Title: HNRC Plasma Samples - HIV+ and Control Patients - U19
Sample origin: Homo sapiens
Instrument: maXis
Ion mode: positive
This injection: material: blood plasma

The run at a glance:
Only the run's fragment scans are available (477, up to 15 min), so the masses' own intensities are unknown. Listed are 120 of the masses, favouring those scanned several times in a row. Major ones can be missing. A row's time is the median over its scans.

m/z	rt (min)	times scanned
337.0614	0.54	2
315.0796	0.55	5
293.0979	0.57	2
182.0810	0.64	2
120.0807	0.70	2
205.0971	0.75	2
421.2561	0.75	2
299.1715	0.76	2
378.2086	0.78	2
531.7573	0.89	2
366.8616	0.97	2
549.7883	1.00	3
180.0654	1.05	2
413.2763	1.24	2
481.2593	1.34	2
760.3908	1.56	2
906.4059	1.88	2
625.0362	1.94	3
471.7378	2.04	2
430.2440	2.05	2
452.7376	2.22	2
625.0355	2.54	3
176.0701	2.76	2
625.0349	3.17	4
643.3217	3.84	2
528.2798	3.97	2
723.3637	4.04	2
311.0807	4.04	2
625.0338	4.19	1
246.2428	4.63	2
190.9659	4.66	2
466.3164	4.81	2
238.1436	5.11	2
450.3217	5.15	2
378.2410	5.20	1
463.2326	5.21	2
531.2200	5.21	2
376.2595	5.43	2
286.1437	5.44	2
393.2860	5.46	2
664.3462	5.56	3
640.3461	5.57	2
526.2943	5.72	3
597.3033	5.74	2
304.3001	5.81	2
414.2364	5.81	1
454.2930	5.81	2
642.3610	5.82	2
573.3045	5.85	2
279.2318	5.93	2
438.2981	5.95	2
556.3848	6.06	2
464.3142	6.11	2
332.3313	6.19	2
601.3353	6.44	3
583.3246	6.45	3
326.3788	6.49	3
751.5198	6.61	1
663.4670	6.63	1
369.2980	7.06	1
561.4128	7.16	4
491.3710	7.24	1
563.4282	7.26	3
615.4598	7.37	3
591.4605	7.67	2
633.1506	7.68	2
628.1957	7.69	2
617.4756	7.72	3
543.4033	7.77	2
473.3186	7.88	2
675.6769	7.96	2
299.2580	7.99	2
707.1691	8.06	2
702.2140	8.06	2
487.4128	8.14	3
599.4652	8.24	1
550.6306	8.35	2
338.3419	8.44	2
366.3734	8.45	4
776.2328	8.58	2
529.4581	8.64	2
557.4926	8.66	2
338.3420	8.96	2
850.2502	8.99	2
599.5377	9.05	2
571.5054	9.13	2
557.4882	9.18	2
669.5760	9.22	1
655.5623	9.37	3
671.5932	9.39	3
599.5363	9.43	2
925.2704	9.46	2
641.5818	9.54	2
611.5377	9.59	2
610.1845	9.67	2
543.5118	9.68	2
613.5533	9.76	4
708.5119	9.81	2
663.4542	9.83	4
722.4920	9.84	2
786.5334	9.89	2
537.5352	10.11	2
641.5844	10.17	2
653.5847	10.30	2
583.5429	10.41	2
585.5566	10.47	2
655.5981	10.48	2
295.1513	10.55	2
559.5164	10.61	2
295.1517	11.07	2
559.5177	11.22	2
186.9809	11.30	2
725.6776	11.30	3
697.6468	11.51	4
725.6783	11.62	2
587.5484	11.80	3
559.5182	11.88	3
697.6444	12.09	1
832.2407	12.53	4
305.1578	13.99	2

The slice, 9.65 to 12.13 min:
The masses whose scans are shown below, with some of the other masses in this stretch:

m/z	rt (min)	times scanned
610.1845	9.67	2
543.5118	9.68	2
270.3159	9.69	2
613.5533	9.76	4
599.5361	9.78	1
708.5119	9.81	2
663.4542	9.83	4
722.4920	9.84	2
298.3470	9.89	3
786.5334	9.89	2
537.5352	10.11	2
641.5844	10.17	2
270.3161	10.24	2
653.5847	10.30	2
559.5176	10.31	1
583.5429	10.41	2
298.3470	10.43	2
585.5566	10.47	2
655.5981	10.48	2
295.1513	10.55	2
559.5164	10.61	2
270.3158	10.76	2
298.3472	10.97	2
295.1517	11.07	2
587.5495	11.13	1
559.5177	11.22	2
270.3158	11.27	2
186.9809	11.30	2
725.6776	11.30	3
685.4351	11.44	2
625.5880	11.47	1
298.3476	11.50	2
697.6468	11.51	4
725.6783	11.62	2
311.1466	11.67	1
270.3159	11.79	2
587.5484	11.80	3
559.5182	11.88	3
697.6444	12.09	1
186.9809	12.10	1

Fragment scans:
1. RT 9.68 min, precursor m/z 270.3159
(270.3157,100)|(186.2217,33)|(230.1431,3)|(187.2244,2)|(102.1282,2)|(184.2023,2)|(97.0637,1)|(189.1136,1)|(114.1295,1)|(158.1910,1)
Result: Best ion formula, uncertain: C18H40N+. This spectrum alone may not be enough to confirm it. Confidence 0.72.
Annotated peaks: 102.1282 C6H16N+; 186.2217 C12H28N+ (C6H12 lost); 270.3157 C18H40N+ precursor

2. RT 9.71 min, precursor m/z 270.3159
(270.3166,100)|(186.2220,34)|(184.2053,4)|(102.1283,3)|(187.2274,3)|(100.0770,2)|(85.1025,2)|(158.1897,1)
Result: Ion formula C18H40N+; adduct and structure open. Confidence 1.00. Likely class: Organonitrogen compounds.
Annotated peaks: 102.1283 C6H16N+; 158.1897 C10H24N+; 184.2053 C12H26N+ (C6H14 lost); 186.2220 C12H28N+ (C6H12 lost); 270.3166 C18H40N+ precursor

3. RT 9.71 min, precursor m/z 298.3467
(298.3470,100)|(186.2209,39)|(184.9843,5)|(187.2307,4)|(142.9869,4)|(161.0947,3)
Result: Ion formula C20H44N+; adduct and structure open. Confidence 0.99. Likely class: Organonitrogen compounds.
Annotated peaks: 186.2209 C12H28N+; 298.3470 C20H44N+ precursor

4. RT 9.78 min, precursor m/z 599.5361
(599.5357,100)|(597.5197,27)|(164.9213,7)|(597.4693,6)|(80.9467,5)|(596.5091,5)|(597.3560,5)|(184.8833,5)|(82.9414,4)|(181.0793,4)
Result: Reads as inorganic or metal-containing ion. Confidence 0.65.

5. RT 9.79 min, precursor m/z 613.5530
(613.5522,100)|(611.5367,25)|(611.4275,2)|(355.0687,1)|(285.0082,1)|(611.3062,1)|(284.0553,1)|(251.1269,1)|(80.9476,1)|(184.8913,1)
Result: Formula candidates: C36H73N2O5+ 0.21.

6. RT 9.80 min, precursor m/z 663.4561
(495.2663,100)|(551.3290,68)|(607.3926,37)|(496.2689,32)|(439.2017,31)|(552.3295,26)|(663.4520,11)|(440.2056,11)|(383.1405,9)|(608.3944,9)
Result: [M+H]+ of Tris(2,4-di-tert-butylphenyl)phosphate (C42H63O4P); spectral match. CC(C)(C)c1ccc(OP(=O)(Oc2ccc(C(C)(C)C)cc2C(C)(C)C)Oc2ccc(C(C)(C)C)cc2C(C)(C)C)c(C(C)(C)C)c1. Class: Organic phosphoric acids and derivatives.
Annotated peaks: 383.1405 C22H24O4P+; 439.2017 C26H32O4P+; 495.2663 C30H40O4P+; 551.3290 C34H48O4P+; 607.3926 C38H56O4P+ (C4H8 lost); 663.4520 C42H64O4P+ precursor

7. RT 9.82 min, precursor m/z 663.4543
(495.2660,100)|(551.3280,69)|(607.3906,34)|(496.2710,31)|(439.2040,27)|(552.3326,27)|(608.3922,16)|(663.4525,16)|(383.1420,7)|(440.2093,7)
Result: [M+H]+, C42H63O4P, CC(C)(C)c1ccc(OP(=O)(Oc2ccc(C(C)(C)C)cc2C(C)(C)C)Oc2ccc(C(C)(C)C)cc2C(C)(C)C)c(C(C)(C)C)c1, Tris(2,4-di-tert-butylphenyl)phosphate [level 2].
Annotated peaks: 439.2040 C26H32O4P+; 495.2660 C30H40O4P+; 551.3280 C34H48O4P+; 607.3906 C38H56O4P+ (C4H8 lost); 663.4525 C42H64O4P+ precursor

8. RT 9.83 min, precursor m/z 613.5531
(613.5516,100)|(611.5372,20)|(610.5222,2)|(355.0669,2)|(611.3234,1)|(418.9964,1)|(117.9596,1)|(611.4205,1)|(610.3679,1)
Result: Formula candidates: C36H73N2O5+ 0.16; C41H73O3+ 0.13.

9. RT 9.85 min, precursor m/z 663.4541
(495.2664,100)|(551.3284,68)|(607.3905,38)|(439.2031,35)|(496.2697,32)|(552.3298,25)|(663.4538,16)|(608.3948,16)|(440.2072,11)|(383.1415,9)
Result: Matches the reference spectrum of Tris(2,4-di-tert-butylphenyl)phosphate. Formula C42H63O4P, ion [M+H]+, structure CC(C)(C)c1ccc(OP(=O)(Oc2ccc(C(C)(C)C)cc2C(C)(C)C)Oc2ccc(C(C)(C)C)cc2C(C)(C)C)c(C(C)(C)C)c1.
Annotated peaks: 383.1415 C22H24O4P+; 439.2031 C26H32O4P+; 495.2664 C30H40O4P+; 551.3284 C34H48O4P+; 607.3905 C38H56O4P+ (C4H8 lost); 663.4538 C42H64O4P+ precursor

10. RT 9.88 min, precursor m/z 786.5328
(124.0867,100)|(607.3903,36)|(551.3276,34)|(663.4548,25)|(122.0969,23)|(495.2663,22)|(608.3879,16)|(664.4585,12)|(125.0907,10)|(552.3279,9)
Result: By mass alone: 124.0867 C6H10N3+, 122.0969 C8H12N+.

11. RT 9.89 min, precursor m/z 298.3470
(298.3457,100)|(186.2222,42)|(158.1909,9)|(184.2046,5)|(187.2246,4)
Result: [M]+ of C20H44N; a weak lead is Octyl-decyl-dimethylammonium, CCCCCCCCCC[N+](C)(C)CCCCCCCC or something close to it. Confidence 0.51. Likely class: Organonitrogen compounds.
Possible structures for C20H44N [M]+ (probability): Octyl-decyl-dimethylammonium, CCCCCCCCCC[N+](C)(C)CCCCCCCC, p=25%; something else, p=75%
Annotated peaks: 158.1909 C10H24N+; 186.2222 C12H28N+; 298.3457 C20H44N+ precursor

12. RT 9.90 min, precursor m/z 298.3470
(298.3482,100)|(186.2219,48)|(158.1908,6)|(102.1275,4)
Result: Ion formula C20H44N+; adduct and structure open. Confidence 1.00.
Annotated peaks: 102.1275 C6H16N+; 158.1908 C10H24N+; 186.2219 C12H28N+; 298.3482 C20H44N+ precursor

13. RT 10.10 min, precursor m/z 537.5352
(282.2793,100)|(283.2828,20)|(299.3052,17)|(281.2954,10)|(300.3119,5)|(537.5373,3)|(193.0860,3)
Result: Formula candidates: C34H69N2O2+ 0.53. The first would be C34H68N2O2 as [M+H]+. Assuming C34H69N2O2+: fragment formulas: 299.3052 C18H39N2O+, 282.2793 C18H36NO+, 281.2954 C18H37N2+.

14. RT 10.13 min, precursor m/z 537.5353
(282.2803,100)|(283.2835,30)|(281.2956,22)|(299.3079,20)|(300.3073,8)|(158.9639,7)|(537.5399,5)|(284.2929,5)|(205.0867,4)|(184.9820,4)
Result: Best ion formula, uncertain: C34H69N2O2+. This spectrum alone may not be enough to confirm it.

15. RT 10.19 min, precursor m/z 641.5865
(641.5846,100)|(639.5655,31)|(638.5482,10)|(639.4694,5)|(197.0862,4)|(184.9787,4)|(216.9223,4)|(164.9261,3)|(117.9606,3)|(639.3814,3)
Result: Reads as inorganic or metal-containing ion. Confidence 0.65.

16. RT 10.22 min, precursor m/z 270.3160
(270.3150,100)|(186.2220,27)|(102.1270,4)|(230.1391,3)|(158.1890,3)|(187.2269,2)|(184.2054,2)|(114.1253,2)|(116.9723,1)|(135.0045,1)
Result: Ion formula C18H40N+; adduct and structure open. Confidence 1.00. Likely class: Organonitrogen compounds.
Annotated peaks: 102.1270 C6H16N+; 184.2054 C12H26N+ (C6H14 lost); 186.2220 C12H28N+ (C6H12 lost); 270.3150 C18H40N+ precursor

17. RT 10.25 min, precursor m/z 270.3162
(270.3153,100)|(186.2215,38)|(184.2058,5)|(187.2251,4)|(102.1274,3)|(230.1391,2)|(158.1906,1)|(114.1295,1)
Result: Ion formula C18H40N+; adduct and structure open. Confidence 1.00. Likely class: Organonitrogen compounds.
Annotated peaks: 102.1274 C6H16N+; 184.2058 C12H26N+ (C6H14 lost); 186.2215 C12H28N+ (C6H12 lost); 270.3153 C18H40N+ precursor

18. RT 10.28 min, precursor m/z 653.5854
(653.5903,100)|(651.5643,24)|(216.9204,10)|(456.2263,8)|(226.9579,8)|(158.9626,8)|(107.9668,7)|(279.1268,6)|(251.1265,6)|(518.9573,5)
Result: Reads as inorganic or metal-containing ion. Confidence 0.65.

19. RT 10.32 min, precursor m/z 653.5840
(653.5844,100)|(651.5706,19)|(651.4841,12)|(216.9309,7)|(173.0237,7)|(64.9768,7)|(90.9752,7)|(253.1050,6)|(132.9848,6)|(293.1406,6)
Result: Reads as inorganic or metal-containing ion. Confidence 0.65.

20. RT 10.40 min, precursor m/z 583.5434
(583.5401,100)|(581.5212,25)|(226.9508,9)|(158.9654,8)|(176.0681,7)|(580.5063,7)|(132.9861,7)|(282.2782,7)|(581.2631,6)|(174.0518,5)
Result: Reads as inorganic or metal-containing ion. Confidence 0.65.

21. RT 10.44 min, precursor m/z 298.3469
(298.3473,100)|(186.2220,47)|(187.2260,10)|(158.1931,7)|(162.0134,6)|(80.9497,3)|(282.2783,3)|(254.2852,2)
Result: Formula candidates: C20H44N+ 0.41.

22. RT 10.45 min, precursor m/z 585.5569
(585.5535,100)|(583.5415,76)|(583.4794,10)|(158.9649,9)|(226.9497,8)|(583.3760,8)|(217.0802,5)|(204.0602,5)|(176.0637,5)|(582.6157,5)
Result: Formula candidates: C35H73N2O4+ 0.18.

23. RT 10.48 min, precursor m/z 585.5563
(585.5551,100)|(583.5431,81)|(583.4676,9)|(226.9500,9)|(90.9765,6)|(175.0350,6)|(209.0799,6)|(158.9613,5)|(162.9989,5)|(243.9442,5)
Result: Reads as inorganic or metal-containing ion. Confidence 0.65.

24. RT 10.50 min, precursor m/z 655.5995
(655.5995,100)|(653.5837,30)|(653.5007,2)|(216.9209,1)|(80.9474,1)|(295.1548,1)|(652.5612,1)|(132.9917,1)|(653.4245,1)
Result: Formula candidates: C39H79N2O5+ 0.28.

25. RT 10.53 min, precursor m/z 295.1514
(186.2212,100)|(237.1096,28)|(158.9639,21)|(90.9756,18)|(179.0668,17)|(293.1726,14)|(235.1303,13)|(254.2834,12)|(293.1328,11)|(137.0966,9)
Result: Losses from the precursor: C2H4O2 to 235.1303. By mass alone: 137.0966 C9H13O+.

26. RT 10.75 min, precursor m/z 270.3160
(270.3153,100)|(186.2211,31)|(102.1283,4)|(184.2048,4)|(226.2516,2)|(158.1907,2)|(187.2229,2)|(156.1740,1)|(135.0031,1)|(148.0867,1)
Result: Ion formula C18H40N+; adduct and structure open. Confidence 1.00.
Annotated peaks: 102.1283 C6H16N+; 158.1907 C10H24N+; 186.2211 C12H28N+ (C6H12 lost); 270.3153 C18H40N+ precursor

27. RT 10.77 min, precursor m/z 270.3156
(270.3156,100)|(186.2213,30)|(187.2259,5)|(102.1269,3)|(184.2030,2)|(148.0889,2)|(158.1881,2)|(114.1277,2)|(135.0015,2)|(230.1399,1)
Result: Best ion formula, uncertain: C18H40N+. This spectrum alone may not be enough to confirm it. Confidence 0.80.
Annotated peaks: 102.1269 C6H16N+; 114.1277 C7H16N+; 186.2213 C12H28N+ (C6H12 lost); 270.3156 C18H40N+ precursor

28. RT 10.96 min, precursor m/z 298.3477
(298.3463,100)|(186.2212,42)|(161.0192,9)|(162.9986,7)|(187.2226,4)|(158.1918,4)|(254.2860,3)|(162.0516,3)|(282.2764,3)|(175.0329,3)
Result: Formula candidates: C20H44N+ 0.19.

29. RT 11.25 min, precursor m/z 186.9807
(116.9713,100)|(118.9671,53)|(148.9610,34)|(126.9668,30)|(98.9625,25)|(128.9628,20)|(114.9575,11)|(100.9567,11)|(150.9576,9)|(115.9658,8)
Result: Reads as inorganic or metal-containing ion. Confidence 0.80.

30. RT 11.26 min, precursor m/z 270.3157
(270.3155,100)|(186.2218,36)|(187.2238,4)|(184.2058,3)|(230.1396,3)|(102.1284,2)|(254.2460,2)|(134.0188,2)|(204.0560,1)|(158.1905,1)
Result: Best ion formula, uncertain: C18H40N+. This spectrum alone may not be enough to confirm it. Confidence 0.83.
Annotated peaks: 102.1284 C6H16N+; 184.2058 C12H26N+ (C6H14 lost); 186.2218 C12H28N+ (C6H12 lost); 270.3155 C18H40N+ precursor

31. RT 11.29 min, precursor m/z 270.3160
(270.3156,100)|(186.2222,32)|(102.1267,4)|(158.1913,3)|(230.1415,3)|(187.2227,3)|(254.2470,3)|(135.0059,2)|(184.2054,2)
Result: Best ion formula, uncertain: C18H40N+. This spectrum alone may not be enough to confirm it. Confidence 0.68.
Annotated peaks: 102.1267 C6H16N+; 184.2054 C12H26N+ (C6H14 lost); 186.2222 C12H28N+ (C6H12 lost); 270.3156 C18H40N+ precursor

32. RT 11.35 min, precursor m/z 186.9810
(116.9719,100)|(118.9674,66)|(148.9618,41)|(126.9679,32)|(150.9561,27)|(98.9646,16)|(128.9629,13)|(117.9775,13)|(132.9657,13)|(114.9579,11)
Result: Reads as inorganic or metal-containing ion. Confidence 0.80.

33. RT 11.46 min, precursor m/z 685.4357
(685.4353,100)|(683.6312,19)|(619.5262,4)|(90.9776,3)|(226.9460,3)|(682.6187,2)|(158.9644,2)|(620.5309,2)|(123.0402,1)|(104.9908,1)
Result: Best ion formula, uncertain: C42H63NaO4P+. Another ion of the same compound would help confirm this.

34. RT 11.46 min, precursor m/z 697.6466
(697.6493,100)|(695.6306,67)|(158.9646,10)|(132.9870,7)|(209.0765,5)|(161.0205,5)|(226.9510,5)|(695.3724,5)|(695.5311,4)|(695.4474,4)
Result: Formula candidates: C42H85N2O5+ 0.15.

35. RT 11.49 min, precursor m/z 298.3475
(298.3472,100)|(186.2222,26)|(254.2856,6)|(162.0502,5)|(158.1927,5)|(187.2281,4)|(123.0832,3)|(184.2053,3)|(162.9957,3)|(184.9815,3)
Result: Ion formula C20H44N+; adduct and structure open. Confidence 0.95.
Annotated peaks: 184.2053 C12H26N+; 186.2222 C12H28N+; 298.3472 C20H44N+ precursor

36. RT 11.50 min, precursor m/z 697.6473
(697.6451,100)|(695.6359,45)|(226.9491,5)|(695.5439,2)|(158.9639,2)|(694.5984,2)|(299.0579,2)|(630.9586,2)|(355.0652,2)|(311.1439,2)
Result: Formula candidates: C47H85O3+ 0.31.

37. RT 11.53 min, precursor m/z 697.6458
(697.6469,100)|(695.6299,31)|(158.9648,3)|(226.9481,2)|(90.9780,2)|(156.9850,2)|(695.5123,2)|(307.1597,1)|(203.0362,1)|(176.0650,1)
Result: Formula candidates: C42H85N2O5+ 0.14.

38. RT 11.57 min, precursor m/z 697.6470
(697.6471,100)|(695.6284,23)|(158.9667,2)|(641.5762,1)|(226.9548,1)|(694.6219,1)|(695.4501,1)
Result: Formula candidates: C42H85N2O5+ 0.09.

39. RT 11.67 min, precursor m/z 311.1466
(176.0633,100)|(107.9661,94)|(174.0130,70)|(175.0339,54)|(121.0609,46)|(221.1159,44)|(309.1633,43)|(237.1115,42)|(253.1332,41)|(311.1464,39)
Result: Best ion formula, uncertain: C14H24NaO6+. This spectrum alone may not be enough to confirm it. Some main peaks are unassigned, so the spectrum may be mixed.

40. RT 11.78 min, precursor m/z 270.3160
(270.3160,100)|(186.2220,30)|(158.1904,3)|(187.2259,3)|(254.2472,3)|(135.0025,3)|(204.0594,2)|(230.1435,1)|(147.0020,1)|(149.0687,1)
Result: Ion formula C18H40N+; adduct and structure open. Confidence 0.99. Likely class: Organonitrogen compounds.
Annotated peaks: 158.1904 C10H24N+; 186.2220 C12H28N+ (C6H12 lost); 270.3160 C18H40N+ precursor

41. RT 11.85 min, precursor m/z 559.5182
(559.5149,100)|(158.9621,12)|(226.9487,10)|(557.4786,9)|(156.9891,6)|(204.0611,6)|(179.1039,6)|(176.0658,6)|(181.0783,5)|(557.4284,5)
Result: Ion formula C34H68N2NaO2+; adduct and structure open. Another ion of the same compound would help confirm this.

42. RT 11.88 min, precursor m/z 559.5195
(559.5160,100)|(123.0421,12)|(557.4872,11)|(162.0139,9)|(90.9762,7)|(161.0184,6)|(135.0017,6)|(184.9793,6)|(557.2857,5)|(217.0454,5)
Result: Best ion formula, uncertain: C34H68N2NaO2+. Another ion of the same compound would help confirm this.

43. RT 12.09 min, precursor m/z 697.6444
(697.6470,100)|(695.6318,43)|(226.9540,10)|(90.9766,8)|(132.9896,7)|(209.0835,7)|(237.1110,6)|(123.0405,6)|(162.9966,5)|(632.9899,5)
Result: Formula candidates: C42H85N2O5+ 0.41.

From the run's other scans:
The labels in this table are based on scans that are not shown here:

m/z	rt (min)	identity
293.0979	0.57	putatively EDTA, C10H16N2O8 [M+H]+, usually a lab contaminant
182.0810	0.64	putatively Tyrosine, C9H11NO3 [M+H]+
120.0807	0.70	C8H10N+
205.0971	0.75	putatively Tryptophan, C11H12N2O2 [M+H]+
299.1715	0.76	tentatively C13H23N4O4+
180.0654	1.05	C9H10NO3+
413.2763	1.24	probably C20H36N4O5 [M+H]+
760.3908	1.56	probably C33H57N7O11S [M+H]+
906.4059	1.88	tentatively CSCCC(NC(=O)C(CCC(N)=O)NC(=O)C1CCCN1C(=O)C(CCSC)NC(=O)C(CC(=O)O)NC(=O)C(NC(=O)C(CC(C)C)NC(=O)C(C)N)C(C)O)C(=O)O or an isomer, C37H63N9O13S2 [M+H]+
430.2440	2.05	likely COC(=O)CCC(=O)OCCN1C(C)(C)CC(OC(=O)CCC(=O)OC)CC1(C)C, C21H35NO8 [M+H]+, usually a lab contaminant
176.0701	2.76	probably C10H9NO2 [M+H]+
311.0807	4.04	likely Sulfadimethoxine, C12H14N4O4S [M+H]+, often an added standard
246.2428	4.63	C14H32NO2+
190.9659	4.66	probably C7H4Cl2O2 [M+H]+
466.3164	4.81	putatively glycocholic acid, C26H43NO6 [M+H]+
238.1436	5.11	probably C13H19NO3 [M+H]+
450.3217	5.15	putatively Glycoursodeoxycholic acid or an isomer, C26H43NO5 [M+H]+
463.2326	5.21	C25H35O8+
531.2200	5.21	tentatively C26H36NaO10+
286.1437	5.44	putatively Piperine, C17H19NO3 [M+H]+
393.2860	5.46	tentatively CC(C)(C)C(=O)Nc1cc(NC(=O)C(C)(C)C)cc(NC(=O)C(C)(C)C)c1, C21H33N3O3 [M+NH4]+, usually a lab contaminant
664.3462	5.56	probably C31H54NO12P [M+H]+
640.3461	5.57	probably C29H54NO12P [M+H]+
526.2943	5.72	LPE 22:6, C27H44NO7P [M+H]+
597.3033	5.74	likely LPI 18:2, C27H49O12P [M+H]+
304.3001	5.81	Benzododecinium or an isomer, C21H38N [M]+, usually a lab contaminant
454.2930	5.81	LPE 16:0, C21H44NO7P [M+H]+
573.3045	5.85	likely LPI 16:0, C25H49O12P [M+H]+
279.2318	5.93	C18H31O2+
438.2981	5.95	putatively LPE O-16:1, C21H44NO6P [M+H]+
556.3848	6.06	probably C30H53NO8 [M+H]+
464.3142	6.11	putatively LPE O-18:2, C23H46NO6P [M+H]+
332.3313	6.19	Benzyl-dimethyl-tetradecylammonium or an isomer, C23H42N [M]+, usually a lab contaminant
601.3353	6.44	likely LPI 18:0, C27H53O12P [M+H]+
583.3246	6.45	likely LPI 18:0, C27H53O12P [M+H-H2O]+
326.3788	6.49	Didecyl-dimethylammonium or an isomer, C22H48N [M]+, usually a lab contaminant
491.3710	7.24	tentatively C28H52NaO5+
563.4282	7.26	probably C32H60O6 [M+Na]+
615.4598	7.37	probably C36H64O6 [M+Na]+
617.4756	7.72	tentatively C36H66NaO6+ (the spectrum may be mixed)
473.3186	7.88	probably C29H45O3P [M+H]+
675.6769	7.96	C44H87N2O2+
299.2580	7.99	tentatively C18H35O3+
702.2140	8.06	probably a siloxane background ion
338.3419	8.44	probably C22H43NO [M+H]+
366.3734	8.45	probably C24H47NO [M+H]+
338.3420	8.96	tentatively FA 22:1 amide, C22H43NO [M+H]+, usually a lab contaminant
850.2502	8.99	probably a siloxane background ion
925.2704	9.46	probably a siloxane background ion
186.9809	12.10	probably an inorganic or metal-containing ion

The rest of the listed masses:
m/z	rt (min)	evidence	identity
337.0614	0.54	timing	probably [M+2Na-H]+ of the molecule that gives 293.0979 (putatively EDTA), usually a lab contaminant
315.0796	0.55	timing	probably [M+Na]+ of the molecule that gives 293.0979 (putatively EDTA), usually a lab contaminant
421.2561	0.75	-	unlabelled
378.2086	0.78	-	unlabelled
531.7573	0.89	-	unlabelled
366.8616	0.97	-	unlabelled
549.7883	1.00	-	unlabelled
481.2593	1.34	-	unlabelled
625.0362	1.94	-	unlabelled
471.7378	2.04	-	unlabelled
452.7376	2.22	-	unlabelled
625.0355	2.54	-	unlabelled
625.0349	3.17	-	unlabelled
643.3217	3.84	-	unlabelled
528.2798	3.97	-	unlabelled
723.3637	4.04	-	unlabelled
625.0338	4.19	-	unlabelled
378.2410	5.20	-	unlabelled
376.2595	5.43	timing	probably [M+H]+ of the molecule that gives 393.2860 (C21H33N3O3), usually a lab contaminant
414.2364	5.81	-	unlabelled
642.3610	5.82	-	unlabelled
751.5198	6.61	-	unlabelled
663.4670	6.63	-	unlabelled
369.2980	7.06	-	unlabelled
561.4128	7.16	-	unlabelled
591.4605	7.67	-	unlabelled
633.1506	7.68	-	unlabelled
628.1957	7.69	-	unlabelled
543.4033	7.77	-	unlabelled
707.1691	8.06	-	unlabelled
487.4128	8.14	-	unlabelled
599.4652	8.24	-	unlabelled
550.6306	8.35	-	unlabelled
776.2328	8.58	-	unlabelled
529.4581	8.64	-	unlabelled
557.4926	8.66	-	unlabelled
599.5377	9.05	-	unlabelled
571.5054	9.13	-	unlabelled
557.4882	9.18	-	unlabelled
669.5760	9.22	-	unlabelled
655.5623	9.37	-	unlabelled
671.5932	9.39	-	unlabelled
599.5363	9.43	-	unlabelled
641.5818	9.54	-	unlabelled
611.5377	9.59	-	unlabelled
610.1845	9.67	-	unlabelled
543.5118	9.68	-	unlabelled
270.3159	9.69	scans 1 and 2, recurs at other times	tentatively C18H40N+ (perhaps background, or a peak's tail)
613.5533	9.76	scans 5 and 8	unlabelled
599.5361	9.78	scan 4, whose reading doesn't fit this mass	unlabelled
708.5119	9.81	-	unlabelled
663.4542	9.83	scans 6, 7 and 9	putatively Tris(2,4-di-tert-butylphenyl)phosphate, C42H63O4P [M+H]+, usually a lab contaminant
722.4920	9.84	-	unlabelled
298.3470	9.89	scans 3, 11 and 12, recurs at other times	tentatively Octyl-decyl-dimethylammonium or an isomer, C20H44N [M]+, usually a lab contaminant (perhaps background, or a peak's tail)
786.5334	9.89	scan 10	unlabelled
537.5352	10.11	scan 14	tentatively C34H69N2O2+
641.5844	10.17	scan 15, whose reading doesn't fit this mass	unlabelled
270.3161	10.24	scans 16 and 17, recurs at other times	C18H40N+ (perhaps background, or a peak's tail)
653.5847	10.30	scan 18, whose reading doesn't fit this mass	unlabelled
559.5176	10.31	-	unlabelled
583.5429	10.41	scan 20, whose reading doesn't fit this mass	unlabelled
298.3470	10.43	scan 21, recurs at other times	unlabelled (perhaps background, or a peak's tail)
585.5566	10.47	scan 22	unlabelled
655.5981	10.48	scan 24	unlabelled
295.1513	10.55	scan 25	unlabelled
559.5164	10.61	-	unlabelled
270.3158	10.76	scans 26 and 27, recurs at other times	C18H40N+ (perhaps background, or a peak's tail)
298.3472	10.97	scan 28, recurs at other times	unlabelled (perhaps background, or a peak's tail)
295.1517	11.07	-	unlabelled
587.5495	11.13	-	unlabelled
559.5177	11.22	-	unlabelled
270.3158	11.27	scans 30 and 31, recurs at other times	tentatively C18H40N+ (perhaps background, or a peak's tail)
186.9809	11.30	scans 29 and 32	probably an inorganic or metal-containing ion
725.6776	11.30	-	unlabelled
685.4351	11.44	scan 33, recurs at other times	tentatively C42H63NaO4P+ (perhaps background, or a peak's tail)
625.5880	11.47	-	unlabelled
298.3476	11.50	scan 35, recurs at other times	C20H44N+ (perhaps background, or a peak's tail)
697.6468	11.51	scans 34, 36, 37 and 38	unlabelled
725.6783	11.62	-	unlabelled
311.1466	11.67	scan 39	tentatively C14H24NaO6+ (the spectrum may be mixed)
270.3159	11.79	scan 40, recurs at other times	C18H40N+ (perhaps background, or a peak's tail)
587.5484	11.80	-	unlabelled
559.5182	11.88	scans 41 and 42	probably C34H68N2NaO2+
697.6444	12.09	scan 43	unlabelled
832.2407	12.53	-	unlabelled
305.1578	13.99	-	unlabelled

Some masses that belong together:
- At 0.57 min, 3 masses probably come from one molecule, putatively EDTA (C10H16N2O8), usually a lab contaminant: 293.0979 [M+H]+, 315.0796 [M+Na]+ and 337.0614 [M+2Na-H]+.
- At 5.46 min, 2 masses probably come from one molecule, tentatively CC(C)(C)C(=O)Nc1cc(NC(=O)C(C)(C)C)cc(NC(=O)C(C)(C)C)c1 (C21H33N3O3), usually a lab contaminant: 393.2860 [M+NH4]+ and 376.2595 [M+H]+.